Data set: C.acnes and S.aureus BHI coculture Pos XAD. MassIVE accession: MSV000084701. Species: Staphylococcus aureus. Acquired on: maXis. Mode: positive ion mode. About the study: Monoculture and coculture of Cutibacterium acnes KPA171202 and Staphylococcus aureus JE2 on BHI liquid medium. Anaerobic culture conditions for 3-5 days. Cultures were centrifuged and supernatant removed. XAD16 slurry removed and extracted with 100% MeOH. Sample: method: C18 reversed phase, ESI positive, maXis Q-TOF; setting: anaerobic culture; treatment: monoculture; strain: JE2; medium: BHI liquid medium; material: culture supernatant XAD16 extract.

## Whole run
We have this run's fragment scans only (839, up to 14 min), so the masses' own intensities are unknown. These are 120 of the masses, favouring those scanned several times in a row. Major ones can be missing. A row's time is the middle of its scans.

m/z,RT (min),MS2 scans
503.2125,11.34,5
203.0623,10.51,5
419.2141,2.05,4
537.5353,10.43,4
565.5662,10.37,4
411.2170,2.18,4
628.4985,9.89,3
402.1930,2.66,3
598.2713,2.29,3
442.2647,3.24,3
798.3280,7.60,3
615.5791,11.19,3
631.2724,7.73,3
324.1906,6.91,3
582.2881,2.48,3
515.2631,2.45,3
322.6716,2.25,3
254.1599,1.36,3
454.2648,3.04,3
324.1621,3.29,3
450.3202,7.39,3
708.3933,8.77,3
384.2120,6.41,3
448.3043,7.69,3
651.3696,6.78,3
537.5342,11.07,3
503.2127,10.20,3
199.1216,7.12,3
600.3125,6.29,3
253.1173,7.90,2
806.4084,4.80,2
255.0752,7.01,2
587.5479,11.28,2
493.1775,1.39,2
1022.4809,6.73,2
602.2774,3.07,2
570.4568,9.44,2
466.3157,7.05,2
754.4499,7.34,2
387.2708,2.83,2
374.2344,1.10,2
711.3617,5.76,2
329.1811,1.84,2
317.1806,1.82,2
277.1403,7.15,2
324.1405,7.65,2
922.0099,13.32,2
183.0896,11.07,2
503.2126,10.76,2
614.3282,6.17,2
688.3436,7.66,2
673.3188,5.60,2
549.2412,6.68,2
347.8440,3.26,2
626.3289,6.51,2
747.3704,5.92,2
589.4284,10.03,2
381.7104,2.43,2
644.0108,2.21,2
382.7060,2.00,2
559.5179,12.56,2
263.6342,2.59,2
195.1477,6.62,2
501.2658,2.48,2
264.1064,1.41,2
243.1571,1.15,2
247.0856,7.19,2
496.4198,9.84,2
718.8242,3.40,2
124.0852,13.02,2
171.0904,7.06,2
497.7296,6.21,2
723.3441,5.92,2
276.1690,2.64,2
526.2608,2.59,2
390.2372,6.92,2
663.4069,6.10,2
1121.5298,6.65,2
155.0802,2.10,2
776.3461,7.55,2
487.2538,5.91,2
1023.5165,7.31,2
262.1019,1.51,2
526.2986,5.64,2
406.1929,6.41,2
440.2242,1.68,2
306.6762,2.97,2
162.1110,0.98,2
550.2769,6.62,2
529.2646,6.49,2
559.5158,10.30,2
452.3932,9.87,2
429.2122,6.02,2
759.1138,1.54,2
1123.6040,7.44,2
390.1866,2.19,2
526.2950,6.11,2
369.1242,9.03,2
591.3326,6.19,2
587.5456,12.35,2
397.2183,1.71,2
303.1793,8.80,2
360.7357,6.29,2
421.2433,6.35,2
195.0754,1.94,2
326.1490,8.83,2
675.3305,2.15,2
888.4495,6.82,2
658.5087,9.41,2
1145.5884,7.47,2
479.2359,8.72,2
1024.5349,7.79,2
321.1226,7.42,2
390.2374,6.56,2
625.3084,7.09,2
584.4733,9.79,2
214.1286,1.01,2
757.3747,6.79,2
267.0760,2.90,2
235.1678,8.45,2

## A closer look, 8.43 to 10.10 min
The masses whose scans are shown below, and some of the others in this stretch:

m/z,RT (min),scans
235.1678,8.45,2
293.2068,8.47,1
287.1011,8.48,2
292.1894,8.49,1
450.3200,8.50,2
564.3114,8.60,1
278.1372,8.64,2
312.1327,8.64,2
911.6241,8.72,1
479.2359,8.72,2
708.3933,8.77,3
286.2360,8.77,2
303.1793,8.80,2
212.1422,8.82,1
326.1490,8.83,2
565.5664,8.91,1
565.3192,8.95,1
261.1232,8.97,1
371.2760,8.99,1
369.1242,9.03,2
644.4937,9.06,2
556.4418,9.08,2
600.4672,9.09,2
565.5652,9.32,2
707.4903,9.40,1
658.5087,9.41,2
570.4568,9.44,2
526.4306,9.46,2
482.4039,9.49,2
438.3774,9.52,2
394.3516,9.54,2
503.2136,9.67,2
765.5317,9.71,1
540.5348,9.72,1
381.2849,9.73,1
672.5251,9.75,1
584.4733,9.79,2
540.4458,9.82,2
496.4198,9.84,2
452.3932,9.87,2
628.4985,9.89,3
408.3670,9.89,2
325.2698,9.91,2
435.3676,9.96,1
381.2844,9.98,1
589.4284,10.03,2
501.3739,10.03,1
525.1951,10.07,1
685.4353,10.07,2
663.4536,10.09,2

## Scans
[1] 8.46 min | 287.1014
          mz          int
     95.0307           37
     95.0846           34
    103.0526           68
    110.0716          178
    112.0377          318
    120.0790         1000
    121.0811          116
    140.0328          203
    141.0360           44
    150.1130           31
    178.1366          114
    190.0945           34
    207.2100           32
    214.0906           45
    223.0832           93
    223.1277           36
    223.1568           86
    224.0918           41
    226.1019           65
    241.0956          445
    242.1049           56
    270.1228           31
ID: Tentatively O=C(NC(Cc1ccccc1)C(=O)O)c1ncccc1O (C15H14N2O4, [M+H]+). Estimated probability 0.56. Likely class: Carboxylic acids and derivatives.
Ranked candidates for C15H14N2O4 [M+H]+:
- O=C(NC(Cc1ccccc1)C(=O)O)c1ncccc1O 0.56
- not listed 0.44
Peaks:
- 103.0526: C8H7+ (C7H8N2O4 lost)
- 112.0377: C5H6NO2+ (C10H9NO2 lost)
- 120.0790: C8H10N+ (C7H5NO4 lost)
- 140.0328: C6H6NO3+ (C9H9NO lost)
- 223.0832: C14H11N2O+ (CH2O2 + H2O lost)
- 241.0956: C14H13N2O2+ (CH2O2 lost)

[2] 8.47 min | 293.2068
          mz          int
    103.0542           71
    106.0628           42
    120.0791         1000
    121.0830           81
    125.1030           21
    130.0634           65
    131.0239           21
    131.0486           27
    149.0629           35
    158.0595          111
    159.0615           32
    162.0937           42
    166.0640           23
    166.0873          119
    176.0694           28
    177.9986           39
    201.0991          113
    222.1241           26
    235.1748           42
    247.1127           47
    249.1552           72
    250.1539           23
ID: Tentative formulas, best first: C13H29N2O5+ 0.15.

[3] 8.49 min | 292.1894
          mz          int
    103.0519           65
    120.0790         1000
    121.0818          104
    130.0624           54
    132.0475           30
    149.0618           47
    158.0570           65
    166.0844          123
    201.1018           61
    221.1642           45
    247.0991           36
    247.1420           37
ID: Ion C17H26NO3+, likely [M+H]+ of C17H25NO3; structure open. Estimated probability 0.92. Likely class: Carboxylic acids and derivatives. A better scan would help confirm this.
Peaks:
- 120.0790: C8H10N+ (C9H16O3 lost)
- 166.0844: C9H12NO2+ (C8H14O lost)

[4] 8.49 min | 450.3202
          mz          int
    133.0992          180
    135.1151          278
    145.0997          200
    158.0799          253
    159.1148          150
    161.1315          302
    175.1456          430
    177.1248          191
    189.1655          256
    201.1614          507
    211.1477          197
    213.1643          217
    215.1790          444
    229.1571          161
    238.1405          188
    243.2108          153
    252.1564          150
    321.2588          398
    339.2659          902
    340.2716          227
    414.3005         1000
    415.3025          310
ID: Composition C26H44NO5+; not identified further. Estimated probability 1.00. Likely class: Steroids and steroid derivatives.
Peaks:
- 133.0992: C10H13+
- 135.1151: C10H15+
- 145.0997: C11H13+
- 158.0799: C7H12NO3+
- 159.1148: C12H15+
- 161.1315: C12H17+
- 175.1456: C13H19+
- 177.1248: C12H17O+
- 201.1614: C15H21+
- 229.1571: C16H21O+
- 238.1405: C13H20NO3+
- 252.1564: C14H22NO3+ (C12H22O2 lost)
- 321.2588: C17H37O5+ (C9H7N lost)
- 339.2659: C24H35O+

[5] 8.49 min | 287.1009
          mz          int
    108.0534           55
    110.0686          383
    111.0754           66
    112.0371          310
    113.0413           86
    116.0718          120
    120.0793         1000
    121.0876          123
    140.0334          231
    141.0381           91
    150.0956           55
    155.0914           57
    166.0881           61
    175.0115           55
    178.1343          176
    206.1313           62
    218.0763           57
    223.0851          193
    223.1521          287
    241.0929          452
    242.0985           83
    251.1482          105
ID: Neutral losses: CH2O2 to 241.0929. Fragments with one fitting formula: 140.0334 C6H6NO3+, 120.0793 C8H10N+. Possible markers: 120.0793 (phenylalanine immonium).

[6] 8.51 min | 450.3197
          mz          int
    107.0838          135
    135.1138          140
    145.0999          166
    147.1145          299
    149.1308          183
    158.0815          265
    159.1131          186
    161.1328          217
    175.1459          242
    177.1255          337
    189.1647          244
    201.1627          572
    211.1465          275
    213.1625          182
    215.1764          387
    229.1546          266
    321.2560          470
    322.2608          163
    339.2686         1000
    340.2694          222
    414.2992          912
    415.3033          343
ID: Composition C26H44NO5+; not identified further. Estimated probability 1.00.
Peaks:
- 107.0838: C8H11+
- 145.0999: C11H13+
- 147.1145: C11H15+
- 149.1308: C11H17+
- 175.1459: C13H19+
- 177.1255: C12H17O+
- 201.1627: C15H21+
- 211.1465: C16H19+
- 213.1625: C16H21+
- 215.1764: C16H23+
- 321.2560: C24H33+
- 414.2992: C26H40NO3+ (2 H2O lost)

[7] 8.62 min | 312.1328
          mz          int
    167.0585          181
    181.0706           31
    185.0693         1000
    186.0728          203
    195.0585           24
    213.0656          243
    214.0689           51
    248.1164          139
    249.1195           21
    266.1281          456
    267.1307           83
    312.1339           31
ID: Tentatively CC(C)C(NC(=O)c1cc2c(cn1)[nH]c1ccccc12)C(=O)O (C17H17N3O3, [M+H]+). Estimated probability 0.56.
Ranked candidates for C17H17N3O3 [M+H]+:
- CC(C)C(NC(=O)c1cc2c(cn1)[nH]c1ccccc12)C(=O)O 0.56
- CC(C)C(NC(=O)c1nccc2c1[nH]c1ccccc12)C(=O)O (in silico) 0.05
- not listed 0.39
Peaks:
- 167.0585: C11H7N2+ (C6H11NO3 lost)
- 185.0693: C11H9N2O+ (C6H9NO2 lost)
- 248.1164: C16H14N3+ (CH2O2 + H2O lost)
- 266.1281: C16H16N3O+ (CH2O2 lost)
- 312.1339: C17H18N3O3+ (precursor)

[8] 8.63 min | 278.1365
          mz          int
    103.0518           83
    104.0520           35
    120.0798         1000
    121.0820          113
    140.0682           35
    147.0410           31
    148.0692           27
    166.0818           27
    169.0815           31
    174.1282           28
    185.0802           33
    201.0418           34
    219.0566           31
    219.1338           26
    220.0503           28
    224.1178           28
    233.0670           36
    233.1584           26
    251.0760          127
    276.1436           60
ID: Ion C15H20NO4+, likely [M+H]+ of C15H19NO4; structure open. Estimated probability 0.77. Likely class: Carboxylic acids and derivatives. A better scan would help confirm this.
Peaks:
- 120.0798: C8H10N+ (C7H10O4 lost)

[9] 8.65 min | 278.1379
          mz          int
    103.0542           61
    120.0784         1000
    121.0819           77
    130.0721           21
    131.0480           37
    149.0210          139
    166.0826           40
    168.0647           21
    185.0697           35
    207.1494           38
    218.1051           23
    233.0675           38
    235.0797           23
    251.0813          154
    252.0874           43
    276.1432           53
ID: Best ion formula, uncertain: C15H20NO4+. A better scan would help confirm this.

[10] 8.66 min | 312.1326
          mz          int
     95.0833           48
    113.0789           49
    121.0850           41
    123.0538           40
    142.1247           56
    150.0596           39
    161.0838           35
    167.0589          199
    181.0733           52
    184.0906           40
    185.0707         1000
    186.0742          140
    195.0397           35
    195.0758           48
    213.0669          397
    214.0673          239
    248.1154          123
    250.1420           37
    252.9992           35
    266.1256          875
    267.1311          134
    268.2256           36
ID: Composition C17H18N3O3+; not identified further. A better scan would help confirm this.

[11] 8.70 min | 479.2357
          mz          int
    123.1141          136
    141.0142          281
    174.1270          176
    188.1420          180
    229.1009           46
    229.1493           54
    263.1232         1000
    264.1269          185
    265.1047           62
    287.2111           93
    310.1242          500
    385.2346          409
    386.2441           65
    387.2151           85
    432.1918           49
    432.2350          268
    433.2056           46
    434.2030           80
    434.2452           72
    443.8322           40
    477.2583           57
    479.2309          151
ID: Best ion formula, uncertain: C22H36N2NaO8+. Estimated probability 0.77.
Peaks:
- 141.0142: C4H6NaO4+
- 174.1270: C12H16N+
- 188.1420: C13H18N+
- 229.1009: C6H17N2O7+
- 229.1493: C9H22N2NaO3+
- 263.1232: C13H20NaO4+
- 265.1047: C14H17O5+
- 287.2111: C18H27N2O+ (C4H9NaO7 lost)
- 479.2309: C22H36N2NaO8+ (precursor)

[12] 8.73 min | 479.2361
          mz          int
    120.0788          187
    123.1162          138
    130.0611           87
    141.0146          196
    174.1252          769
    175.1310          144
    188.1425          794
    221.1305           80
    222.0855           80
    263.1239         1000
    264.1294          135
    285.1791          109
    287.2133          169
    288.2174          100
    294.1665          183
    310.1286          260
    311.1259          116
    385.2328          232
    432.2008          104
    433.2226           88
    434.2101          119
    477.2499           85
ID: Best ion formula, uncertain: C22H36N2NaO8+. A better scan would help confirm this. Estimated probability 0.75.
Peaks:
- 120.0788: C8H10N+
- 123.1162: C9H15+
- 130.0611: C7H9NNa+
- 141.0146: C4H6NaO4+
- 174.1252: C12H16N+
- 188.1425: C13H18N+
- 221.1305: C17H17+
- 288.2174: C18H28N2O+•
- 311.1259: C19H19O4+
- 434.2101: C21H33NNaO7+ (CH3NO lost)

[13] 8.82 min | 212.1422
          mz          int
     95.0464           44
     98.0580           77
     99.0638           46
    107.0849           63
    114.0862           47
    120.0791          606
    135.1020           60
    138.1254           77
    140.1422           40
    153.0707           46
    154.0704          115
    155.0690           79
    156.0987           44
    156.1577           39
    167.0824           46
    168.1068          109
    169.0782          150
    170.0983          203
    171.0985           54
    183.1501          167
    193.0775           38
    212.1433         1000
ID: Fragments with one fitting formula: 120.0791 C8H10N+, 107.0849 C8H11+. Possible markers: 120.0791 (phenylalanine immonium).

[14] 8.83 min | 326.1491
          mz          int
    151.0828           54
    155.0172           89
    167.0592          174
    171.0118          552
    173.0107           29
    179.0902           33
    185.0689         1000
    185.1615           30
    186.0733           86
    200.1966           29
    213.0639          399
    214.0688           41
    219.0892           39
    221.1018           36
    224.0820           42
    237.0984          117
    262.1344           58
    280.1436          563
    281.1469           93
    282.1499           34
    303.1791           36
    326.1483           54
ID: Ion C18H20N3O3+, likely [M+H]+ of C18H19N3O3; structure open. A better scan would help confirm this. Estimated probability 0.90.
Ranked candidates for C18H19N3O3 [M+H]+:
- CCC(C)C(NC(=O)c1cc2c(cn1)[nH]c1ccccc12)C(=O)O 0.10
- CCC(C)C(NC(=O)c1nccc2c1[nH]c1ccccc12)C(=O)O (in silico) 0.09
- CC(C)CC(NC(=O)c1cc2c(cn1)[nH]c1ccccc12)C(=O)O 0.04
- not listed 0.77
Peaks:
- 167.0592: C11H7N2+ (C7H13NO3 lost)
- 185.0689: C11H9N2O+ (C7H11NO2 lost)
- 213.0639: C12H9N2O2+ (C6H11NO lost)
- 280.1436: C17H18N3O+ (CH2O2 lost)
- 326.1483: C18H20N3O3+ (precursor)

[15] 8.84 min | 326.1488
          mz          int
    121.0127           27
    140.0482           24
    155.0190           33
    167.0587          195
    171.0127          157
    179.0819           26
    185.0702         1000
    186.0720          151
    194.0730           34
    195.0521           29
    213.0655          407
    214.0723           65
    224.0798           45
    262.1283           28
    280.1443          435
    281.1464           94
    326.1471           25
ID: Ion C18H20N3O3+, likely [M+H]+ of C18H19N3O3; structure open. A better scan would help confirm this. Estimated probability 0.93.
Ranked candidates for C18H19N3O3 [M+H]+:
- CCC(C)C(NC(=O)c1cc2c(cn1)[nH]c1ccccc12)C(=O)O 0.10
- CCC(C)C(NC(=O)c1nccc2c1[nH]c1ccccc12)C(=O)O (in silico) 0.09
- CC(C)CC(NC(=O)c1cc2c(cn1)[nH]c1ccccc12)C(=O)O 0.04
- not listed 0.77
Peaks:
- 167.0587: C11H7N2+ (C7H13NO3 lost)
- 185.0702: C11H9N2O+ (C7H11NO2 lost)
- 224.0798: C13H10N3O+ (C5H10O2 lost)
- 326.1471: C18H20N3O3+ (precursor)

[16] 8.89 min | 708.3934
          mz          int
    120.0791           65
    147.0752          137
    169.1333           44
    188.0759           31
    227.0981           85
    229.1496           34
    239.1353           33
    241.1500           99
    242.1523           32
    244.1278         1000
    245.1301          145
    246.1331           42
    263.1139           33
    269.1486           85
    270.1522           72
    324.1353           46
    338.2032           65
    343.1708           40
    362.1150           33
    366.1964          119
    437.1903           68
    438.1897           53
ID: Best ion formula, uncertain: C38H54N5O8+. A better scan would help confirm this. Estimated probability 0.68.
Peaks:
- 120.0791: C8H10N+
- 147.0752: C5H11N2O3+
- 241.1500: C7H21N4O5+
- 244.1278: C10H18N3O4+
- 269.1486: C13H21N2O4+
- 338.2032: C17H28N3O4+
- 438.1897: C25H28NO6+

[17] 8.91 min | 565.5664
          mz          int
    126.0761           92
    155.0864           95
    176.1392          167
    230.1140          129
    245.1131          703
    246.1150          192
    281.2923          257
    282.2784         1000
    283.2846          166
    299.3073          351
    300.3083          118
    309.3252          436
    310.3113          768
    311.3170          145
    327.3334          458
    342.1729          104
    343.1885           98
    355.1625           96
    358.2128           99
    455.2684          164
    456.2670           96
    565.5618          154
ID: Best ion formula, uncertain: C36H73N2O2+.

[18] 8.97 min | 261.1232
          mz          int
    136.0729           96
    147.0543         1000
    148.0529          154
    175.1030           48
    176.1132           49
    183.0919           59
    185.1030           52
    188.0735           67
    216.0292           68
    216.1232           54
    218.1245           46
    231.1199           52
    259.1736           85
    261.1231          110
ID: Ion C14H17N2O3+, likely [M+H]+ of C14H16N2O3; structure open. A better scan would help confirm this. Estimated probability 0.78.
Peaks:
- 147.0543: C8H7N2O+ (C6H10O2 lost)
- 261.1231: C14H17N2O3+ (precursor)

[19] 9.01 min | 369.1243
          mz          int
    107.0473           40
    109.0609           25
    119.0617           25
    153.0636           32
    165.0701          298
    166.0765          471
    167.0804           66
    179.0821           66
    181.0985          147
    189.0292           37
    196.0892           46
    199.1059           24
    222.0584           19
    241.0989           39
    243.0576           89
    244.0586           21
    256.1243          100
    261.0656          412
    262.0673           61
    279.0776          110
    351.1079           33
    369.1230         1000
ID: Ion C21H22O4P+, likely [M+H]+ of C21H21O4P; structure open. Estimated probability 0.99. Likely class: Organic phosphoric acids and derivatives.
Ranked candidates for C21H21O4P [M+H]+:
- Tri-o-tolyl phosphate, Cc1ccccc1OP(=O)(Oc1ccccc1C)Oc1ccccc1C 0.21
- Tris(4-methylphenyl) phosphate, Cc1ccc(OP(=O)(Oc2ccc(C)cc2)Oc2ccc(C)cc2)cc1 0.15
- Tri-m-Tolyl Phosphate, Cc1cccc(OP(=O)(Oc2cccc(C)c2)Oc2cccc(C)c2)c1 0.11
- Cc1ccc(OP(=O)(Oc2cccc(C)c2)Oc2cccc(C)c2)cc1 0.03
- not listed 0.50
Peaks:
- 107.0473: C7H7O+
- 166.0765: C13H10+•
- 181.0985: C14H13+ (C7H9O4P lost)
- 189.0292: C7H10O4P+ (C14H12 lost)
- 241.0989: C19H13+
- 261.0656: C14H14O3P+ (C7H8O lost)
- 279.0776: C21H11O+
- 369.1230: C21H22O4P+ (precursor)

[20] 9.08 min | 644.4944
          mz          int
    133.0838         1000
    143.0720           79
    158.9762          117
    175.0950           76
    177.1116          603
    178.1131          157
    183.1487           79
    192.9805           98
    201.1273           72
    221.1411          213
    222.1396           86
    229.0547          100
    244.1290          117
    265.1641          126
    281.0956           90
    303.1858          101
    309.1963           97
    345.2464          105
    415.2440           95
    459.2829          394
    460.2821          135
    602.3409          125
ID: [M+NH4]+ of C32H66O11; probably CCCCCCCCCCCCOCCOCCOCCOCCOCCOCCOCCOCCOCCOCCO or a near isomer. Estimated probability 0.71.
Peaks:
- 133.0838: C6H13O3+
- 175.0950: C8H15O4+
- 177.1116: C8H17O4+
- 229.0547: C6H13O9+
- 265.1641: C15H23NO3+•

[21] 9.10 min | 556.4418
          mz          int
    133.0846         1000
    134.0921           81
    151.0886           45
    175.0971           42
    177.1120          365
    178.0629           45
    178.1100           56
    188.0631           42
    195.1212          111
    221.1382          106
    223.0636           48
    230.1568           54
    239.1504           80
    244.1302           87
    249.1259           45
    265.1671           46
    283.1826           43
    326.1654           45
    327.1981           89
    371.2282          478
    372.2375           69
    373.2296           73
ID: Ion C28H62NO9+, likely [M+NH4]+ of C28H58O9; structure open. Estimated probability 0.89. Likely class: Organooxygen compounds.
Ranked candidates for C28H58O9 [M+NH4]+:
- Octaethylene glycol monododecyl ether, CCCCCCCCCCCCOCCOCCOCCOCCOCCOCCOCCOCCO 0.47
- not listed 0.53
Peaks:
- 133.0846: C6H13O3+
- 195.1212: C8H19O5+
- 221.1382: C13H19NO2+•
- 327.1981: C14H31O8+

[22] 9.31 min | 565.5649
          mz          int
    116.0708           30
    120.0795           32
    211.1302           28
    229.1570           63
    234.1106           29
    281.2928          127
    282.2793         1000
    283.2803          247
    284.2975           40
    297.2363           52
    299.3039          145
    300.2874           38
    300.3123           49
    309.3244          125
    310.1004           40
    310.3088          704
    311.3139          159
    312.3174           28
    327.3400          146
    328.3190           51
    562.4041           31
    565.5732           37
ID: Composition C36H73N2O2+; not identified further.

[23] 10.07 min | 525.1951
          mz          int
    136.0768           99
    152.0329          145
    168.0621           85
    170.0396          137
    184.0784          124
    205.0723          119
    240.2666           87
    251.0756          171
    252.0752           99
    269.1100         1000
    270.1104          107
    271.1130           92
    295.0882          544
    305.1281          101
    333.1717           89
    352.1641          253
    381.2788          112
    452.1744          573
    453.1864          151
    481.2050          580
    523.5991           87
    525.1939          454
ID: Best ion formula, uncertain: C24H30N4NaO8+. This ion alone may not settle the call. Estimated probability 0.73.
Peaks:
- 152.0329: C7H6NO3+
- 168.0621: C6H11NNaO3+
- 205.0723: C12H10N2Na+
- 452.1744: C22H27N3NaO6+ (C2H3NO2 lost)
- 525.1939: C24H30N4NaO8+ (precursor)

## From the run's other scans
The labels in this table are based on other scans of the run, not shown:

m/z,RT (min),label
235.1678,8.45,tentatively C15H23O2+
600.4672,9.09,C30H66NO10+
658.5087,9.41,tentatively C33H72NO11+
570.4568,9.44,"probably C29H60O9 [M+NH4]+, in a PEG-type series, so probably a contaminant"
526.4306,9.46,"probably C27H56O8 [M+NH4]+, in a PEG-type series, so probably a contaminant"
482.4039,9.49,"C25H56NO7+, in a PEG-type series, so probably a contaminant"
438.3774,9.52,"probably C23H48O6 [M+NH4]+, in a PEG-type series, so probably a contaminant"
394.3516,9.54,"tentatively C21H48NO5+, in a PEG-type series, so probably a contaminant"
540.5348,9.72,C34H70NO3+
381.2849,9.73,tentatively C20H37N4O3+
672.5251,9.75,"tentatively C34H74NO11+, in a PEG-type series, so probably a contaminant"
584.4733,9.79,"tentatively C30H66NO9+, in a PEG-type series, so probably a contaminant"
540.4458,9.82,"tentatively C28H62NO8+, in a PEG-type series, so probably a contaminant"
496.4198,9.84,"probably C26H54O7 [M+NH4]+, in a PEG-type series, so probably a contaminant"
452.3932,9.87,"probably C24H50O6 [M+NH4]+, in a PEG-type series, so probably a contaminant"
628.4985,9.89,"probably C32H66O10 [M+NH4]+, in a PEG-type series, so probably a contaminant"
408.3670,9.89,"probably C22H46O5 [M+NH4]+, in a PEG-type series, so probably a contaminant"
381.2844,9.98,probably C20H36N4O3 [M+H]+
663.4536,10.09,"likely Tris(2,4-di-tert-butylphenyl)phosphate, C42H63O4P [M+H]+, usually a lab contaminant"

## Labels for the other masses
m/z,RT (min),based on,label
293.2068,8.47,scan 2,no label
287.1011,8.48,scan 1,"tentatively O=C(NC(Cc1ccccc1)C(=O)O)c1ncccc1O, C15H14N2O4 [M+H]+"
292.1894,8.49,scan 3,probably C17H25NO3 [M+H]+
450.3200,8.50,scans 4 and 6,C26H44NO5+
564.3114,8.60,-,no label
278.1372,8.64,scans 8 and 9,probably C15H19NO4 [M+H]+
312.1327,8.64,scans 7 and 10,"tentatively CC(C)C(NC(=O)c1cc2c(cn1)[nH]c1ccccc12)C(=O)O, C17H17N3O3 [M+H]+"
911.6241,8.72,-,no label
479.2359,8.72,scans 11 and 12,tentatively C22H36N2NaO8+
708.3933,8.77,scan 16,tentatively C38H54N5O8+
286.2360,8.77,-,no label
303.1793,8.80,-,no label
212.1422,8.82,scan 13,no label
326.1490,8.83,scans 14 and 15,probably C18H19N3O3 [M+H]+
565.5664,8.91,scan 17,tentatively C36H73N2O2+
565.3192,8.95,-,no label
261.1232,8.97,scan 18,probably C14H16N2O3 [M+H]+
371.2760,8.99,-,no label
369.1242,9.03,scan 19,probably C21H21O4P [M+H]+
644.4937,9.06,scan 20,"likely CCCCCCCCCCCCOCCOCCOCCOCCOCCOCCOCCOCCOCCOCCO or an isomer, C32H66O11 [M+NH4]+, usually a lab contaminant"
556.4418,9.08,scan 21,probably C28H58O9 [M+NH4]+
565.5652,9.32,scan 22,probably C36H73N2O2+
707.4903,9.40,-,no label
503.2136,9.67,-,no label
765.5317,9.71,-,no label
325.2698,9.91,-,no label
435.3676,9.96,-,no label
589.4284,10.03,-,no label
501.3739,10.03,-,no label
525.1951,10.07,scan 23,tentatively C24H30N4NaO8+
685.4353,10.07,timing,"probably [M+Na]+ of the molecule that gives 663.4536 (likely Tris(2,4-di-tert-butylphenyl)phosphate), usually a lab contaminant"

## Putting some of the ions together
- At 10.09 min, 2 masses probably come from one molecule, likely Tris(2,4-di-tert-butylphenyl)phosphate (C42H63O4P), usually a lab contaminant: 663.4536 [M+H]+ and 685.4353 [M+Na]+.